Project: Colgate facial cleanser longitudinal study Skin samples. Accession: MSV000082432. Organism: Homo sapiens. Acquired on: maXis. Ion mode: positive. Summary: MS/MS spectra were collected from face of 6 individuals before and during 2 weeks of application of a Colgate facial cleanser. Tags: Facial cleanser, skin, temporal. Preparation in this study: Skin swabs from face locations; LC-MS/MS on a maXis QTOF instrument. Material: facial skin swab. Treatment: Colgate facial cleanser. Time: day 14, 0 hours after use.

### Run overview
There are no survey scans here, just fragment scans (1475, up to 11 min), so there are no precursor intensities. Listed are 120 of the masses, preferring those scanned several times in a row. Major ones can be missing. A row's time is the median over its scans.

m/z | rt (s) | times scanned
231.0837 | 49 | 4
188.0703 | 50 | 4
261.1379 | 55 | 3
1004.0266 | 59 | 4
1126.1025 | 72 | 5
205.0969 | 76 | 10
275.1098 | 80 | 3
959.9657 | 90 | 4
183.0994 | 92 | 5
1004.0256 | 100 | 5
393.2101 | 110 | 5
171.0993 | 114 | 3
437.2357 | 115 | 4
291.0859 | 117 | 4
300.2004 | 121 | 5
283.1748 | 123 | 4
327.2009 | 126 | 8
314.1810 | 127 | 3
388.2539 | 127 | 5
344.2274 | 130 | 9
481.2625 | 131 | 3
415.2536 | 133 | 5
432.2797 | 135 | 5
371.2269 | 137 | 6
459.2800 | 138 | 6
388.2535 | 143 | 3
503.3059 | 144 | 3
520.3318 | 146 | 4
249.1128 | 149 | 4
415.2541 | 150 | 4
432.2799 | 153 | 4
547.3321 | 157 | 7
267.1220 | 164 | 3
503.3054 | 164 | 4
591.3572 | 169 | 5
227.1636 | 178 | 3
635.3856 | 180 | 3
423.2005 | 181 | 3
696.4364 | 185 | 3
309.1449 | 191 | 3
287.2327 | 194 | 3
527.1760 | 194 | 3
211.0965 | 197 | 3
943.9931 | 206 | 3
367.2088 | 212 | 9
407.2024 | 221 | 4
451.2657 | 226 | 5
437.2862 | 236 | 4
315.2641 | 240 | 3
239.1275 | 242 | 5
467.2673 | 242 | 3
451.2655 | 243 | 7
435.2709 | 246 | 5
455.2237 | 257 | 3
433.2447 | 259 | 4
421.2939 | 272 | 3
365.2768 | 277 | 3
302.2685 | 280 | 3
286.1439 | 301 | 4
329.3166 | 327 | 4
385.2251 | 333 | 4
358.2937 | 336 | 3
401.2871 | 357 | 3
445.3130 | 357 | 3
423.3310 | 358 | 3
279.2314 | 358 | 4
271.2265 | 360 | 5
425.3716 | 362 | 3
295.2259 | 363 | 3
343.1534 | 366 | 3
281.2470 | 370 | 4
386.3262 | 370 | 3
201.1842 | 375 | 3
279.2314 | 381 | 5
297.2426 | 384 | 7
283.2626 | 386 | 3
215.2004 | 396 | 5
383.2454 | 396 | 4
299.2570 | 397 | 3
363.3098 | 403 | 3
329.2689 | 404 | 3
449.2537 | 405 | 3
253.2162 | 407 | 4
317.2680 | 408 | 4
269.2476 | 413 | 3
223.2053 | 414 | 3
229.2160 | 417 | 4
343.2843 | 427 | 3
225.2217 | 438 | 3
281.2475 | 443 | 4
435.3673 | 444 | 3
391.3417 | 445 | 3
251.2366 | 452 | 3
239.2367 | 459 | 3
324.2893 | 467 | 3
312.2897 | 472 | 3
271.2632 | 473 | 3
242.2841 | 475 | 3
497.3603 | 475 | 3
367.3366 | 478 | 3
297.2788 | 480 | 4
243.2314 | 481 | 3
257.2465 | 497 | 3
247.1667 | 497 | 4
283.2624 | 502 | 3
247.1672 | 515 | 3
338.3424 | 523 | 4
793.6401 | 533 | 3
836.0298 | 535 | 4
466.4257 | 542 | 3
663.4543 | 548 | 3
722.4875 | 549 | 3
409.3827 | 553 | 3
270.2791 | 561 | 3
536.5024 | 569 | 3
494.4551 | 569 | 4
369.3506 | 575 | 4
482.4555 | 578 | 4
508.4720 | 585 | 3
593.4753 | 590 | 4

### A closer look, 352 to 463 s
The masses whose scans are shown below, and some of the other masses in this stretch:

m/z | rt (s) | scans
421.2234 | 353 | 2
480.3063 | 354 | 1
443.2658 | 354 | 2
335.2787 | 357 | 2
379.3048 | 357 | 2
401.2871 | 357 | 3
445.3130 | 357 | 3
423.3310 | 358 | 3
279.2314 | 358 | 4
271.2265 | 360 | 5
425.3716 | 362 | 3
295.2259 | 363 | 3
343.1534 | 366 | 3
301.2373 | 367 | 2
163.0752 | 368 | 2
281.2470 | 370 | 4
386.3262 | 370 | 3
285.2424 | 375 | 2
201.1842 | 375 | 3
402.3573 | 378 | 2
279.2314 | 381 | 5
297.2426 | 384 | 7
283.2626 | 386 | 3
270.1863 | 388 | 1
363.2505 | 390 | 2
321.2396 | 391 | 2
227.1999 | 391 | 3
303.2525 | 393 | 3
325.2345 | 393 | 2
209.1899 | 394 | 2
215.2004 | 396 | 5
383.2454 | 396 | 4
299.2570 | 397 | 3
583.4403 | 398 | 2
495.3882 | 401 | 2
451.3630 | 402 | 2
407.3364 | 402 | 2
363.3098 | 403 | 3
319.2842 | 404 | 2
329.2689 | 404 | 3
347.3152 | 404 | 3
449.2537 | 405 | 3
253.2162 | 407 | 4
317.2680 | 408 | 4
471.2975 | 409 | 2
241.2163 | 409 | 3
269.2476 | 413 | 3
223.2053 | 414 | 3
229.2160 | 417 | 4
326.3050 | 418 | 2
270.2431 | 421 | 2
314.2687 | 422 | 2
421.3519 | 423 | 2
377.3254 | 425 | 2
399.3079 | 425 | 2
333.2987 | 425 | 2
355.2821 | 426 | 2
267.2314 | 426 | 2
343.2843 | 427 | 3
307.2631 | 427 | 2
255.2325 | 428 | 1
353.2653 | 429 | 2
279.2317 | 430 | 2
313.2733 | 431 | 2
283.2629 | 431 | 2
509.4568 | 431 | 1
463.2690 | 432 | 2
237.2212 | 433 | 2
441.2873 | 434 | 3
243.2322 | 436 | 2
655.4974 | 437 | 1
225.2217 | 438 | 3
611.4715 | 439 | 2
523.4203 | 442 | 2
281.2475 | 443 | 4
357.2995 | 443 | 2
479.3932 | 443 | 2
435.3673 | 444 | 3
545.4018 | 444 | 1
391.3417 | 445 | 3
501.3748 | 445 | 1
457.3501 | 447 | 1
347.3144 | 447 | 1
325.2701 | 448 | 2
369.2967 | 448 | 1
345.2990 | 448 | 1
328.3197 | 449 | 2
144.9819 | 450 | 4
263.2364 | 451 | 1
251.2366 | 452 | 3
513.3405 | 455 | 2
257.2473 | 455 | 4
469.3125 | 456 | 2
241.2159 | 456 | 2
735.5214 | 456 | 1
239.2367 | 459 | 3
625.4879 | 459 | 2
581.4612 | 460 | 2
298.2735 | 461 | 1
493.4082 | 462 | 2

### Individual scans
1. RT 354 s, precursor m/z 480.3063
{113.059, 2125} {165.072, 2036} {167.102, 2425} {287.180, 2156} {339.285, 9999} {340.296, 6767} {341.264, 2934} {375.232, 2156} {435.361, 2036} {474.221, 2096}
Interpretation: Ion formula probably C23H47NO7P+. This scan alone may not settle the call.

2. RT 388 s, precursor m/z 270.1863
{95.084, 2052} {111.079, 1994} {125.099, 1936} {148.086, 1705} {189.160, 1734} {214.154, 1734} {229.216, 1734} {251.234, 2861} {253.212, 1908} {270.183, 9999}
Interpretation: Ion formula probably C18H24NO+. This scan alone may not settle the call. Much of the strong signal is not assigned to this ion.

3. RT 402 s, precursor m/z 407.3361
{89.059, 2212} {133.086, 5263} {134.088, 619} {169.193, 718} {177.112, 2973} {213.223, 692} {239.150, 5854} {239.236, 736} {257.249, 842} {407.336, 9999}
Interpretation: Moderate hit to Laureth-5, C(CCCC)CCCCCCCOCCOCCOCCOCCOCCO; C22H46O6 as [M+H]+. The formula is firmer than the structure. Chain isomers are possible. (Organic oxygen compounds > Organooxygen compounds).
Peaks:
- 239.150 = C10H23O6+
- 407.336 = precursor

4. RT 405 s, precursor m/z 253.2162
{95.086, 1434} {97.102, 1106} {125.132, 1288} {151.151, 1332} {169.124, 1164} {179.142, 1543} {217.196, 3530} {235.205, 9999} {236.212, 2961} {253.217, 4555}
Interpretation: Ion formula C16H29O2+; adduct and structure open.
Peaks:
- 95.086 = C7H11+
- 97.102 = C7H13+
- 125.132 = C9H17+
- 179.142 = C12H19O+ (loss of C4H10O)
- 217.196 = C16H25+ (loss of 2 H2O)
- 235.205 = C16H27O+ (loss of H2O)
- 253.217 = precursor

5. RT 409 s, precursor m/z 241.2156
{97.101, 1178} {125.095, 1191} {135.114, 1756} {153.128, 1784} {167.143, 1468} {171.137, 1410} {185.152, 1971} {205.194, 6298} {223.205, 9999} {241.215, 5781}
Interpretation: C15H29O2+; most likely C15H28O2 as [M+H]+. No structure assigned.
Peaks:
- 97.101 = C7H13+
- 125.095 = C8H13O+
- 153.128 = C10H17O+ (loss of C5H12O)
- 167.143 = C11H19O+ (loss of C4H10O)
- 171.137 = C10H19O2+ (loss of C5H10)
- 185.152 = C11H21O2+ (loss of C4H8)
- 205.194 = C15H25+ (loss of 2 H2O)
- 223.205 = C15H27O+ (loss of H2O)
- 241.215 = precursor

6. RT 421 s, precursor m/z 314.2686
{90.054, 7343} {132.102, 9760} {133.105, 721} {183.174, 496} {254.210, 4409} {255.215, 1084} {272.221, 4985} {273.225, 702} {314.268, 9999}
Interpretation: C18H36NO3+; most likely C18H35NO3 as [M+H]+. No structure assigned. Likely class: Carboxylic acids and derivatives.
Ranked candidates for C18H35NO3 [M+H]+:
- 0.16 propan-2-yl 2-[dodecanoyl(methyl)amino]acetate, CCCCCCCCCCCC(=O)N(C)CC(=O)OC(C)C
- 0.84 something else
Peaks:
- 90.054 = C3H8NO2+
- 132.102 = C6H14NO2+
- 183.174 = C12H23O+
- 254.210 = C15H28NO2+ (loss of C3H8O)
- 272.221 = C15H30NO3+ (loss of C3H6)
- 314.268 = precursor

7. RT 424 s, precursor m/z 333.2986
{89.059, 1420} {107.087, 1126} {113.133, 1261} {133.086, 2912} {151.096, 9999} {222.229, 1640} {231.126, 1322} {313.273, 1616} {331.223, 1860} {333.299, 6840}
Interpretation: C19H41O4+; most likely C19H40O4 as [M+H]+. No structure assigned. Likely class: Organooxygen compounds.
Ranked candidates for C19H40O4 [M+H]+:
- 0.38 2-[2-(2-tridecoxyethoxy)ethoxy]ethanol, CCCCCCCCCCCCCOCCOCCOCCO
- 0.03 2-[2-(2-tridecan-5-yloxyethoxy)ethoxy]ethanol, CCCCCCCCC(CCCC)OCCOCCOCCO
- 0.03 2-[2-(2-tridecan-6-yloxyethoxy)ethoxy]ethanol, CCCCCCCC(CCCCC)OCCOCCOCCO
- 0.56 something else
Peaks:
- 113.133 = C8H17+
- 151.096 = C6H15O4+
- 333.299 = precursor

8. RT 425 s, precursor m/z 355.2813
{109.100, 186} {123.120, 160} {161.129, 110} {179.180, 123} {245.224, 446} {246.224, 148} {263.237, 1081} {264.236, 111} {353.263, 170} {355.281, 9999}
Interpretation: Elutes with scan 7, and together they fit one molecule, C19H40O4, as [M+H]+ there and [M+Na]+ here. Without that clue: Ion formula C21H39O4+; adduct and structure open.
Peaks:
- 109.100 = C8H13+
- 179.180 = C13H23+
- 245.224 = C18H29+
- 263.237 = C18H31O+ (loss of C3H8O3)
- 355.281 = precursor

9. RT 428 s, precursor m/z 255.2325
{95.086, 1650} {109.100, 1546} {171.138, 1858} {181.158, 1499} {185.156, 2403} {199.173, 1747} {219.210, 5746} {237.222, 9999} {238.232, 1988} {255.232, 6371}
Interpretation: Ion formula C16H31O2+; adduct and structure open. Likely class: Lactones.
Ranked candidates for C16H30O2 [M+H]+:
- 0.14 5-hexadecanolide, CCCCCCCCCCCC1CCCC(=O)O1
- 0.11 5-Dodecyldihydro-2(3H)-furanone, CCCCCCCCCCCCC1CCC(=O)O1
- 0.75 something else
Peaks:
- 95.086 = C7H11+
- 109.100 = C8H13+
- 171.138 = C10H19O2+ (loss of C6H12)
- 181.158 = C12H21O+ (loss of C4H10O)
- 219.210 = C16H27+ (loss of 2 H2O)
- 237.222 = C16H29O+ (loss of H2O)
- 255.232 = precursor

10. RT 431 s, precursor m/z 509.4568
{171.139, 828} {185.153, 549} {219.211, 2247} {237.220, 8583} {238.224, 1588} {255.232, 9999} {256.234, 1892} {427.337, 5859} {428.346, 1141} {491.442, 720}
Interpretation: Ion formula C32H61O4+; adduct and structure open.
Peaks:
- 171.139 = C10H19O2+
- 185.153 = C11H21O2+
- 219.211 = C16H27+
- 237.220 = C16H29O+
- 255.232 = C16H31O2+
- 491.442 = C32H59O3+ (loss of H2O)

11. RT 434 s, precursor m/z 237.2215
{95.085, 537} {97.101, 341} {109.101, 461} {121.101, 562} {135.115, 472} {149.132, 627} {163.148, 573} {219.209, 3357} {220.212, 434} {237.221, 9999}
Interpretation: Ion formula C16H29O+; adduct and structure open.
Peaks:
- 95.085 = C7H11+
- 97.101 = C7H13+
- 109.101 = C8H13+
- 121.101 = C9H13+
- 149.132 = C11H17+ (loss of C5H12O)
- 163.148 = C12H19+ (loss of C4H10O)
- 219.209 = C16H27+ (loss of H2O)
- 237.221 = precursor

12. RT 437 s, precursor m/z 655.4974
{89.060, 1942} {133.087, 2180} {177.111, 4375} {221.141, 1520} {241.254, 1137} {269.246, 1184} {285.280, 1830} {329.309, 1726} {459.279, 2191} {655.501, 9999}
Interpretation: C34H71O11+; most likely C34H70O11 as [M+H]+. No structure assigned. Likely class: Organooxygen compounds.
Ranked candidates for C34H70O11 [M+H]+:
- 0.47 CCCCCCCCCCCCCCOCCOCCOCCOCCOCCOCCOCCOCCOCCOCCO
- 0.53 something else
Peaks:
- 89.060 = C4H9O2+
- 177.111 = C8H17O4+
- 241.254 = C16H33O+
- 269.246 = C17H33O2+
- 285.280 = C18H37O2+
- 459.279 = C20H43O11+
- 655.501 = precursor

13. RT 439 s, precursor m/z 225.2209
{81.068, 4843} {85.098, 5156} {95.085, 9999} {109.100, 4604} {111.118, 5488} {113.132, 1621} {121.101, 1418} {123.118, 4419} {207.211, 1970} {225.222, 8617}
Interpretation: Ion formula C15H29O+; adduct and structure open.
Peaks:
- 95.085 = C7H11+
- 109.100 = C8H13+
- 111.118 = C8H15+
- 113.132 = C8H17+
- 121.101 = C9H13+
- 123.118 = C9H15+
- 207.211 = C15H27+ (loss of H2O)
- 225.222 = precursor

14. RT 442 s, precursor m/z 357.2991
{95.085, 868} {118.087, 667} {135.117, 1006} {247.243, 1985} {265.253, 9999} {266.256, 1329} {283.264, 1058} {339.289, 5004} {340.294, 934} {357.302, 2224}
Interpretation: Tentative: MG 18:1 (C21H40O4, [M+H]+). (monoacylglycerol).
Peaks:
- 95.085 = C7H11+
- 135.117 = C10H15+
- 247.243 = C18H31+
- 265.253 = C18H33O+ (loss of C3H8O3)
- 283.264 = C18H35O2+ (loss of C3H6O2)
- 339.289 = C21H39O3+ (loss of H2O)
- 357.302 = precursor

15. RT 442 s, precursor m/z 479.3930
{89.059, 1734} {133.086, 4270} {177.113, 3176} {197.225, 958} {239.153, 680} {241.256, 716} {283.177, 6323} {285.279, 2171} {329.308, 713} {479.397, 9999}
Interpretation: C26H55O7+; most likely C26H54O7 as [M+H]+. No structure assigned. Likely class: Organooxygen compounds.
Ranked candidates for C26H54O7 [M+H]+:
- 0.47 3,6,9,12,15,18-Hexaoxadotriacontan-1-ol, CCCCCCCCCCCCCCOCCOCCOCCOCCOCCOCCO
- 0.53 something else
Peaks:
- 197.225 = C14H29+
- 283.177 = C12H27O7+
- 285.279 = C18H37O2+
- 479.397 = precursor

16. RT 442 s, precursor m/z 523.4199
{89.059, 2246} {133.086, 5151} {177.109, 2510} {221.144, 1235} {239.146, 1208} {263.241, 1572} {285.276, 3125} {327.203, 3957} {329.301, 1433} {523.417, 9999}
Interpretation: C28H59O8+; most likely C28H58O8 as [M+H]+. No structure assigned. This scan alone may not settle the call.
Ranked candidates for C28H58O8 [M+H]+:
- 0.27 CCCCCCCCCCCCCCOCCOCCOCCOCCOCCOCCOCCO
- 0.03 CCCCCCCOCCOCCOCCOCCOCCOCCOCCOC(CCC)CCC
- 0.03 CCCCCCCCCCOCCOCCOCCOCCOCCOCCOCCOCCCC
- 0.67 something else
Peaks:
- 285.276 = C18H37O2+
- 327.203 = C14H31O8+
- 523.417 = precursor

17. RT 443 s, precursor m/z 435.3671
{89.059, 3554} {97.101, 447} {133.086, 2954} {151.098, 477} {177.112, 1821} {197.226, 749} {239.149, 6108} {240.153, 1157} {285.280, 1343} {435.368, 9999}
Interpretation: Level 3: related to the [M+H]+ ion of Laureth-5, CCCCCCCCCCCCOCCOCCOCCOCCOCCO, with +C2H4 (+28.0313 Da). That gives C24H50O6 ([M+H]+). Suggests C2H4 more (chain two carbons longer, or two methyls). The formula is firmer than the structure.
Peaks:
- 97.101 = C7H13+
- 197.226 = C14H29+
- 239.149 = C10H23O6+
- 435.368 = precursor

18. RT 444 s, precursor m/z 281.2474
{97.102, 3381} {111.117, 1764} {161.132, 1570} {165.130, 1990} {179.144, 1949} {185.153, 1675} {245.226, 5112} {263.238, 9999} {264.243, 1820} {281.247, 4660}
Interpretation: Ion formula C18H33O2+; adduct and structure open.
Peaks:
- 97.102 = C7H13+
- 111.117 = C8H15+
- 185.153 = C11H21O2+ (loss of C7H12)
- 245.226 = C18H29+ (loss of 2 H2O)
- 263.238 = C18H31O+ (loss of H2O)
- 281.247 = precursor

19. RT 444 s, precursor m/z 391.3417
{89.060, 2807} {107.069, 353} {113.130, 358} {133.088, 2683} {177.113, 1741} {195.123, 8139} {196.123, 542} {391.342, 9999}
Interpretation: C22H47O5+; most likely C22H46O5 as [M+H]+. No structure assigned. Likely class: Organooxygen compounds.
Ranked candidates for C22H46O5 [M+H]+:
- 0.48 2-[2-[2-(2-tetradecoxyethoxy)ethoxy]ethoxy]ethanol, CCCCCCCCCCCCCCOCCOCCOCCOCCO
- 0.52 something else
Peaks:
- 107.069 = C4H11O3+
- 195.123 = C8H19O5+
- 391.342 = precursor

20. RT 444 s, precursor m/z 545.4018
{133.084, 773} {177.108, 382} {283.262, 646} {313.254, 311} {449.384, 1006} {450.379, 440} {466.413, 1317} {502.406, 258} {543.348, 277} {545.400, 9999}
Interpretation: Comes out with scan 16, and the two masses fit one molecule, C28H58O8, as [M+H]+ there and [M+Na]+ here. That would make the ion C28H58NaO8+.

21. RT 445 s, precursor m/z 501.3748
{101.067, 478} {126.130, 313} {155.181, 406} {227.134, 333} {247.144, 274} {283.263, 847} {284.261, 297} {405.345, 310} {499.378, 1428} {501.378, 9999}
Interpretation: Elutes with scan 15, and together they fit one molecule, C26H54O7, as [M+H]+ there and [M+Na]+ here. The ion is then C26H54NaO7+.

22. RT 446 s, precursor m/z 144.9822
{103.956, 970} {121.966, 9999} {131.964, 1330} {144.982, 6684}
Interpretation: Ion formula probably C5H2N2NaS+. This scan alone may not settle the call. Much of the strong signal is not assigned to this ion.

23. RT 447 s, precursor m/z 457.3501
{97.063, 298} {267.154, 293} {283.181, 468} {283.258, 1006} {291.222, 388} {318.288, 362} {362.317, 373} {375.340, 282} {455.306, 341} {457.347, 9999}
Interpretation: Elutes with scan 17, and the two masses fit one molecule, C24H50O6, as [M+H]+ there and [M+Na]+ here. The ion is then C24H50NaO6+.

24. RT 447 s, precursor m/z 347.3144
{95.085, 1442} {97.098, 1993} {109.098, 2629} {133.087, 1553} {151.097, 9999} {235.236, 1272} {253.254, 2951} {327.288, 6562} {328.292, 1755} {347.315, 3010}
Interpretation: Ion formula probably C20H43O4+.
Ranked candidates for C20H42O4 [M+H]+:
- 0.29 2-[2-(2-tetradecoxyethoxy)ethoxy]ethanol, CCCCCCCCCCCCCCOCCOCCOCCO
- 0.08 2-[2-(2-tetradecan-2-yloxyethoxy)ethoxy]ethanol, CCCCCCCCCCCCC(C)OCCOCCOCCO
- 0.06 2-[2-(2-tetradecan-4-yloxyethoxy)ethoxy]ethanol, CCCCCCCCCCC(CCC)OCCOCCOCCO
- 0.03 2-[2-(2-tetradecan-7-yloxyethoxy)ethoxy]ethanol, CCCCCCCC(CCCCCC)OCCOCCOCCO
- 0.54 something else
Peaks:
- 95.085 = C7H11+
- 151.097 = C6H15O4+
- 253.254 = C17H33O+
- 347.315 = precursor

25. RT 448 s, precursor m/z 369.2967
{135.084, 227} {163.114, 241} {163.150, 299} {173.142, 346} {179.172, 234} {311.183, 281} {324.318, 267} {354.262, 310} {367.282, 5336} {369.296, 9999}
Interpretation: Ion formula probably C22H41O4+. This scan alone may not settle the call.

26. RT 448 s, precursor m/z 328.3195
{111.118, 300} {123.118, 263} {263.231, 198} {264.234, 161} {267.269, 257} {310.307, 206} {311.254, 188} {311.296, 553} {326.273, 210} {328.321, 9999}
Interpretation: Ion formula C20H42NO2+; adduct and structure open.

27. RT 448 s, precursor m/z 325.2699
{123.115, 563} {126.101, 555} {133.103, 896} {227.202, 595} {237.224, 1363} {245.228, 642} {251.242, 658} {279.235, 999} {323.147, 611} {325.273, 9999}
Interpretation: Ion formula C18H38NaO3+; adduct and structure open. Another ion of the same compound would help confirm this.

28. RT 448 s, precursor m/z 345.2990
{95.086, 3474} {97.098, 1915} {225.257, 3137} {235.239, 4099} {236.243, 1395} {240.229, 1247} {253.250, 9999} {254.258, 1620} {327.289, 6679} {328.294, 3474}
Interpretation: Tentatively the lipid MG 17:0 (C20H40O4, [M+H]+).
Peaks:
- 95.086 = C7H11+
- 225.257 = C16H33+
- 253.250 = C17H33O+ (loss of C3H8O3)
- 327.289 = C20H39O3+ (loss of H2O)

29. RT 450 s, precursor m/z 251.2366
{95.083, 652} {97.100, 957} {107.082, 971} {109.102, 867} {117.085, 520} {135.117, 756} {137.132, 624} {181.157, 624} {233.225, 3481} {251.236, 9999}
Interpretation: Ion formula C17H31O+; adduct and structure open.
Peaks:
- 97.100 = C7H13+
- 109.102 = C8H13+
- 135.117 = C10H15+
- 137.132 = C10H17+
- 181.157 = C12H21O+ (loss of C5H10)
- 233.225 = C17H29+ (loss of H2O)
- 251.236 = precursor

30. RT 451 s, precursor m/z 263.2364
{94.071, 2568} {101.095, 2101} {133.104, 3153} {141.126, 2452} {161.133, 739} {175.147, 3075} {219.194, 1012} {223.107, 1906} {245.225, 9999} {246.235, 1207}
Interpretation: Neutral losses: H2O to 245.225. Low-mass fragments fit 161.133 C12H17+.

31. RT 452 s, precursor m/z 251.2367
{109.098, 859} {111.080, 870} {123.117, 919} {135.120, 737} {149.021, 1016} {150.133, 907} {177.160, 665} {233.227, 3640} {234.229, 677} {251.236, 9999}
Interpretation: C17H31O+; most likely C17H30O as [M+H]+. No structure assigned.

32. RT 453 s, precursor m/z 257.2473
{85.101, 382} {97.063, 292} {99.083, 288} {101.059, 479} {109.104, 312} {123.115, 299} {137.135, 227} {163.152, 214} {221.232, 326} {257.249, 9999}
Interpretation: C16H33O2+; most likely C16H32O2 as [M+H]+. No structure assigned.

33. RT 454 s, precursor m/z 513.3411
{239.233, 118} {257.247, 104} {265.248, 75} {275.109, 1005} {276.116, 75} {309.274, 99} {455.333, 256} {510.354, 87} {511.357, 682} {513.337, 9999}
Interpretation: [M+Na]+ of C26H50O8; probably CCCCCCCCCCCCCCCC(=O)OCCOCCOCCOCCOCC(=O)O or a near isomer. This scan alone may not settle the call.
Peaks:
- 257.247 = C16H33O2+
- 265.248 = C16H34NaO+
- 275.109 = C10H20NaO7+
- 309.274 = C18H38NaO2+
- 513.337 = precursor

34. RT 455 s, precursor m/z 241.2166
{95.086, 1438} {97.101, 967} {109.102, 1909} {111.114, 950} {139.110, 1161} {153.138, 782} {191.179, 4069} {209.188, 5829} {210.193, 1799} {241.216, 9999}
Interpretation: Tentatively the lipid FA 14:1 methyl ester (C15H28O2, [M+H]+).
Peaks:
- 95.086 = C7H11+
- 97.101 = C7H13+
- 109.102 = C8H13+
- 139.110 = C9H15O+
- 191.179 = C14H23+
- 209.188 = C14H25O+ (loss of CH4O)
- 241.216 = precursor

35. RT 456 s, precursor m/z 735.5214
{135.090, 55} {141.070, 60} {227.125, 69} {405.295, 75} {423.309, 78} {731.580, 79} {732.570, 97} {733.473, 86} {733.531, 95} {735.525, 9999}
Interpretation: Ion formula probably C37H76NaO12+. Another ion of the same compound would help confirm this.

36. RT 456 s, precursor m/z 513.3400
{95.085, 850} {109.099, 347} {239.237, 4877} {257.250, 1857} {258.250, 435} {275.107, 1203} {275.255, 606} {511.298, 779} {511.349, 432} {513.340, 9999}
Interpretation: C28H49O8+; most likely C28H48O8 as [M+H]+. No structure assigned.
Ranked candidates for C28H48O8 [M+H]+:
- 0.44 CCCCCCCCCCCCCCCC(=O)OCC(O)C1OC(=O)C2(CCC(OC(C)C)O2)C1=O
- 0.56 something else
Peaks:
- 95.085 = C7H11+
- 239.237 = C16H31O+
- 513.340 = precursor

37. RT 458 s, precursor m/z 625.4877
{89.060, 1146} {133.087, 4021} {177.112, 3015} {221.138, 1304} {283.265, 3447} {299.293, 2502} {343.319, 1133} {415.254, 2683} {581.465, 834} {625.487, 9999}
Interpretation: Tentatively CCCCCCCCCCCCCCCOCCOCCOCCOCCOCCOCCOCCOCCOCCO or a related isomer (C33H68O10, [M+H]+). Likely class: Organooxygen compounds.
Ranked candidates for C33H68O10 [M+H]+:
- 0.34 CCCCCCCCCCCCCCCOCCOCCOCCOCCOCCOCCOCCOCCOCCO
- 0.66 something else
Peaks:
- 89.060 = C4H9O2+
- 133.087 = C6H13O3+
- 177.112 = C8H17O4+
- 221.138 = C10H21O5+
- 283.265 = C18H35O2+
- 299.293 = C19H39O2+
- 343.319 = C21H43O3+
- 415.254 = C18H39O10+
- 581.465 = C31H65O9+ (loss of C2H4O)
- 625.487 = precursor

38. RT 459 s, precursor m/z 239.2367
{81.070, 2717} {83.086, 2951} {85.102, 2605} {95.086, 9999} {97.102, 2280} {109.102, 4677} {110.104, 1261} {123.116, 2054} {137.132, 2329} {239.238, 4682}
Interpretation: Ion formula C16H31O+; adduct and structure open. Likely class: Fatty Acyls.
Peaks:
- 81.070 = C6H9+
- 83.086 = C6H11+
- 85.102 = C6H13+
- 95.086 = C7H11+
- 97.102 = C7H13+
- 109.102 = C8H13+
- 123.116 = C9H15+
- 137.132 = C10H17+
- 239.238 = precursor

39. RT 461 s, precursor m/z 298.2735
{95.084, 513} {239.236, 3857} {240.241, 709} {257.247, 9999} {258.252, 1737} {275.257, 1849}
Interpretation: Ion formula C18H36NO2+; adduct and structure open.
Peaks:
- 95.084 = C7H11+
- 239.236 = C16H31O+ (loss of C2H5NO)
- 257.247 = C16H33O2+ (loss of C2H3N)

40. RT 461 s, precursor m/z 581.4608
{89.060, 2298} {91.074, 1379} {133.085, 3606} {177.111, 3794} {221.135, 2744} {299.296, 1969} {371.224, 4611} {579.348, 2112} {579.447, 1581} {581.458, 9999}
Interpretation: Ion formula probably C31H65O9+.

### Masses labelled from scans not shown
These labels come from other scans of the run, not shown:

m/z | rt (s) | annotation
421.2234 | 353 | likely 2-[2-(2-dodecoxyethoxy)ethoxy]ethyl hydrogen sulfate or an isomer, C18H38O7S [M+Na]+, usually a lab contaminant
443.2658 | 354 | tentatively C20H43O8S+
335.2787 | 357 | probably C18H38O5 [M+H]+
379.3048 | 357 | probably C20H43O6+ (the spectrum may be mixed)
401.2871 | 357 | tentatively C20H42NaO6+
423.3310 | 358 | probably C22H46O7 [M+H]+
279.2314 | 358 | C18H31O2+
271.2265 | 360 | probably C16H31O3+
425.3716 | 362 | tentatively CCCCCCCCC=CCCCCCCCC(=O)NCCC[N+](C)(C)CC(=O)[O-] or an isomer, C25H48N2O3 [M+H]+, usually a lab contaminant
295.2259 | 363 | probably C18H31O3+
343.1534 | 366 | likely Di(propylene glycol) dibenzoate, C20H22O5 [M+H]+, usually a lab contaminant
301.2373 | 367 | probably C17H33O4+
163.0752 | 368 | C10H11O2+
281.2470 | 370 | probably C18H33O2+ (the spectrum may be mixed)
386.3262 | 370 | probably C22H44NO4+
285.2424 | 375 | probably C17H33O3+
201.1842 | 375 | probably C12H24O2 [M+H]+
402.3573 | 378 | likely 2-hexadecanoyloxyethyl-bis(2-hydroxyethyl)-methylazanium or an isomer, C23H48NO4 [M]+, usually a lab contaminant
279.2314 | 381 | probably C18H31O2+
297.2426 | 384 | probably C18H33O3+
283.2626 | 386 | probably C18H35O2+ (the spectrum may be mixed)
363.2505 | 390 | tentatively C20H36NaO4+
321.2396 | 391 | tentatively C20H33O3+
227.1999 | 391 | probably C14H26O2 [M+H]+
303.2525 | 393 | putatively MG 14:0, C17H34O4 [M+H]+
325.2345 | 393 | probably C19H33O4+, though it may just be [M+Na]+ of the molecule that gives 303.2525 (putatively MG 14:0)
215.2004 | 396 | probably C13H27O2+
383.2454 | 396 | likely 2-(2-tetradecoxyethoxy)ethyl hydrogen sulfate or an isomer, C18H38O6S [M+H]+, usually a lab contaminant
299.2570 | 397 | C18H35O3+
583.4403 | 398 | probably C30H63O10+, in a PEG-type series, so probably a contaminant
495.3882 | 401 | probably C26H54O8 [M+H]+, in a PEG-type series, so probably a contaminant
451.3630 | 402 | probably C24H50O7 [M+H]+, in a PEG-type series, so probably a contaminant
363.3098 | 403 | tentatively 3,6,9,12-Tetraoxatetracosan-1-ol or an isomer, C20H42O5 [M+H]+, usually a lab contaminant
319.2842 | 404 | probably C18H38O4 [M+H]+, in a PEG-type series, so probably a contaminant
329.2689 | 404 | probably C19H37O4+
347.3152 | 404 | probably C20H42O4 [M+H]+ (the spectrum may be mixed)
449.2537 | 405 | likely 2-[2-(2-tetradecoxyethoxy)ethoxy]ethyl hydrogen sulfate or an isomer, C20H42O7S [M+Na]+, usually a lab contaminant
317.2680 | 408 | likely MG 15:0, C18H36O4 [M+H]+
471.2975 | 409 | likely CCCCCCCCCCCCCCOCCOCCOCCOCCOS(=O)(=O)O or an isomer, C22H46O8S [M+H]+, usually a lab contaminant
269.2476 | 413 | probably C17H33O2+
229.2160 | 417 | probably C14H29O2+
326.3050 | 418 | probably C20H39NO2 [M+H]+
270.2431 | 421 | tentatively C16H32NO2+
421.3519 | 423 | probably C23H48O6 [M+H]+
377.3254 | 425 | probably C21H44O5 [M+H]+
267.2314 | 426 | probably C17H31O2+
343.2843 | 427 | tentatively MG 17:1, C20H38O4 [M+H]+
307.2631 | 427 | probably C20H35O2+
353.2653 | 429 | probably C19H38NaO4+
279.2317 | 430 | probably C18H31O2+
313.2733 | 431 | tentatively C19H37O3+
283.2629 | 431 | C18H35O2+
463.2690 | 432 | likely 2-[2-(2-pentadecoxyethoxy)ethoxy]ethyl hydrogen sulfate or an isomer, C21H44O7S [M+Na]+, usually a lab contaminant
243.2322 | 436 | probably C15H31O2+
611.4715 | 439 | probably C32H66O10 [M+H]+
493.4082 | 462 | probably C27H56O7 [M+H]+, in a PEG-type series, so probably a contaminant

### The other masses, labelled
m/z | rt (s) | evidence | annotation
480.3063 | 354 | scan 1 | tentatively C23H47NO7P+
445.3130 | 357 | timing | probably [M+Na]+ of the molecule that gives 423.3310 (C22H46O7)
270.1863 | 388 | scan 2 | tentatively C18H24NO+ (the spectrum may be mixed)
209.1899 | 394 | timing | probably [M+H-H2O]+ of the molecule that gives 227.1999 (C14H26O2)
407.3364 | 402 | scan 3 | tentatively Laureth-5 or an isomer, C22H46O6 [M+H]+, usually a lab contaminant
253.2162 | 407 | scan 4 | C16H29O2+
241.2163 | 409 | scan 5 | probably C15H28O2 [M+H]+
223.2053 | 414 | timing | probably [M+H-H2O]+ of the molecule that gives 241.2163 (C15H28O2)
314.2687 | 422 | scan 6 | probably C18H35NO3 [M+H]+
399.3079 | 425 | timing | probably [M+Na]+ of the molecule that gives 377.3254 (C21H44O5)
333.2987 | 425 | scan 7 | probably C19H40O4 [M+H]+
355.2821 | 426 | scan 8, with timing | C21H39O4+, though it may just be [M+Na]+ of the molecule that gives 333.2987 (C19H40O4)
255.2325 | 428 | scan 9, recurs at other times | C16H31O2+ (perhaps background, or a peak's tail)
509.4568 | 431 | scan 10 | C32H61O4+
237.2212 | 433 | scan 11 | C16H29O+
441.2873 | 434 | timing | probably [M+H]+ of the molecule that gives 463.2690 (C21H44O7S), usually a lab contaminant
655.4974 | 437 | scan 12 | probably C34H70O11 [M+H]+
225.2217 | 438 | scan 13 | C15H29O+
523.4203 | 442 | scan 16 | probably C28H58O8 [M+H]+, in a PEG-type series, so probably a contaminant
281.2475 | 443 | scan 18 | C18H33O2+
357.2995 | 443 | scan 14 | tentatively MG 18:1 or an isomer, C21H40O4 [M+H]+
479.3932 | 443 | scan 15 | probably C26H54O7 [M+H]+, in a PEG-type series, so probably a contaminant
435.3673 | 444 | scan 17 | probably C24H50O6 [M+H]+, in a PEG-type series, so probably a contaminant
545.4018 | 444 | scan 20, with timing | probably [M+Na]+ of the molecule that gives 523.4203 (C28H58O8), in a PEG-type series, so probably a contaminant
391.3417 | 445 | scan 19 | probably C22H46O5 [M+H]+, in a PEG-type series, so probably a contaminant
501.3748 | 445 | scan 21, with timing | probably [M+Na]+ of the molecule that gives 479.3932 (C26H54O7), in a PEG-type series, so probably a contaminant
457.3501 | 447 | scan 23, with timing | probably [M+Na]+ of the molecule that gives 435.3673 (C24H50O6), in a PEG-type series, so probably a contaminant
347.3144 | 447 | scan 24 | tentatively C20H43O4+, in a PEG-type series, so probably a contaminant
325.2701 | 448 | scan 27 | probably C18H38NaO3+
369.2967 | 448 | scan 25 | tentatively C22H41O4+
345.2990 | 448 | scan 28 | tentatively MG 17:0, C20H40O4 [M+H]+
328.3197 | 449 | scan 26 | probably C20H42NO2+
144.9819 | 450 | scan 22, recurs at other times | tentatively C5H2N2NaS+ (the spectrum may be mixed) (perhaps background, or a peak's tail)
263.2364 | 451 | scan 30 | unassigned
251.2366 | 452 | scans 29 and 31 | probably C17H30O [M+H]+
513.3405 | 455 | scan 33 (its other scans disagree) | likely CCCCCCCCCCCCCCCC(=O)OCCOCCOCCOCCOCC(=O)O or an isomer, C26H50O8 [M+Na]+, usually a lab contaminant
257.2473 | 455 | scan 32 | probably C16H32O2 [M+H]+
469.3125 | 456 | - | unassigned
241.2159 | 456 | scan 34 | tentatively FA 14:1 methyl ester, C15H28O2 [M+H]+
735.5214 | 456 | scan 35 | tentatively C37H76NaO12+
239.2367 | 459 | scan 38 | C16H31O+
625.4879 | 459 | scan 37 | tentatively CCCCCCCCCCCCCCCOCCOCCOCCOCCOCCOCCOCCOCCOCCO or an isomer, C33H68O10 [M+H]+, usually a lab contaminant
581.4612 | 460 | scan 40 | tentatively C31H65O9+, in a PEG-type series, so probably a contaminant
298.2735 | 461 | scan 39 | C18H36NO2+

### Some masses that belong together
- At 358 s, 2 masses probably come from one molecule, C22H46O7: 423.3310 [M+H]+ and 445.3130 [M+Na]+.
- At 391 s, 2 masses probably come from one molecule, C14H26O2: 227.1999 [M+H]+ and 209.1899 [M+H-H2O]+.
- At 409 s, 2 masses probably come from one molecule, C15H28O2: 241.2163 [M+H]+ and 223.2053 [M+H-H2O]+.
- At 425 s, 2 masses probably come from one molecule, C21H44O5: 377.3254 [M+H]+ and 399.3079 [M+Na]+.
- At 432 s, 2 masses probably come from one molecule, likely 2-[2-(2-pentadecoxyethoxy)ethoxy]ethyl hydrogen sulfate or an isomer (C21H44O7S), usually a lab contaminant: 463.2690 [M+Na]+ and 441.2873 [M+H]+.
- At 442 s, 2 masses probably come from one molecule, C28H58O8, in a PEG-type series, so probably a contaminant: 523.4203 [M+H]+ and 545.4018 [M+Na]+.
- At 443 s, 2 masses probably come from one molecule, C26H54O7, in a PEG-type series, so probably a contaminant: 479.3932 [M+H]+ and 501.3748 [M+Na]+.
- At 444 s, 2 masses probably come from one molecule, C24H50O6, in a PEG-type series, so probably a contaminant: 435.3673 [M+H]+ and 457.3501 [M+Na]+.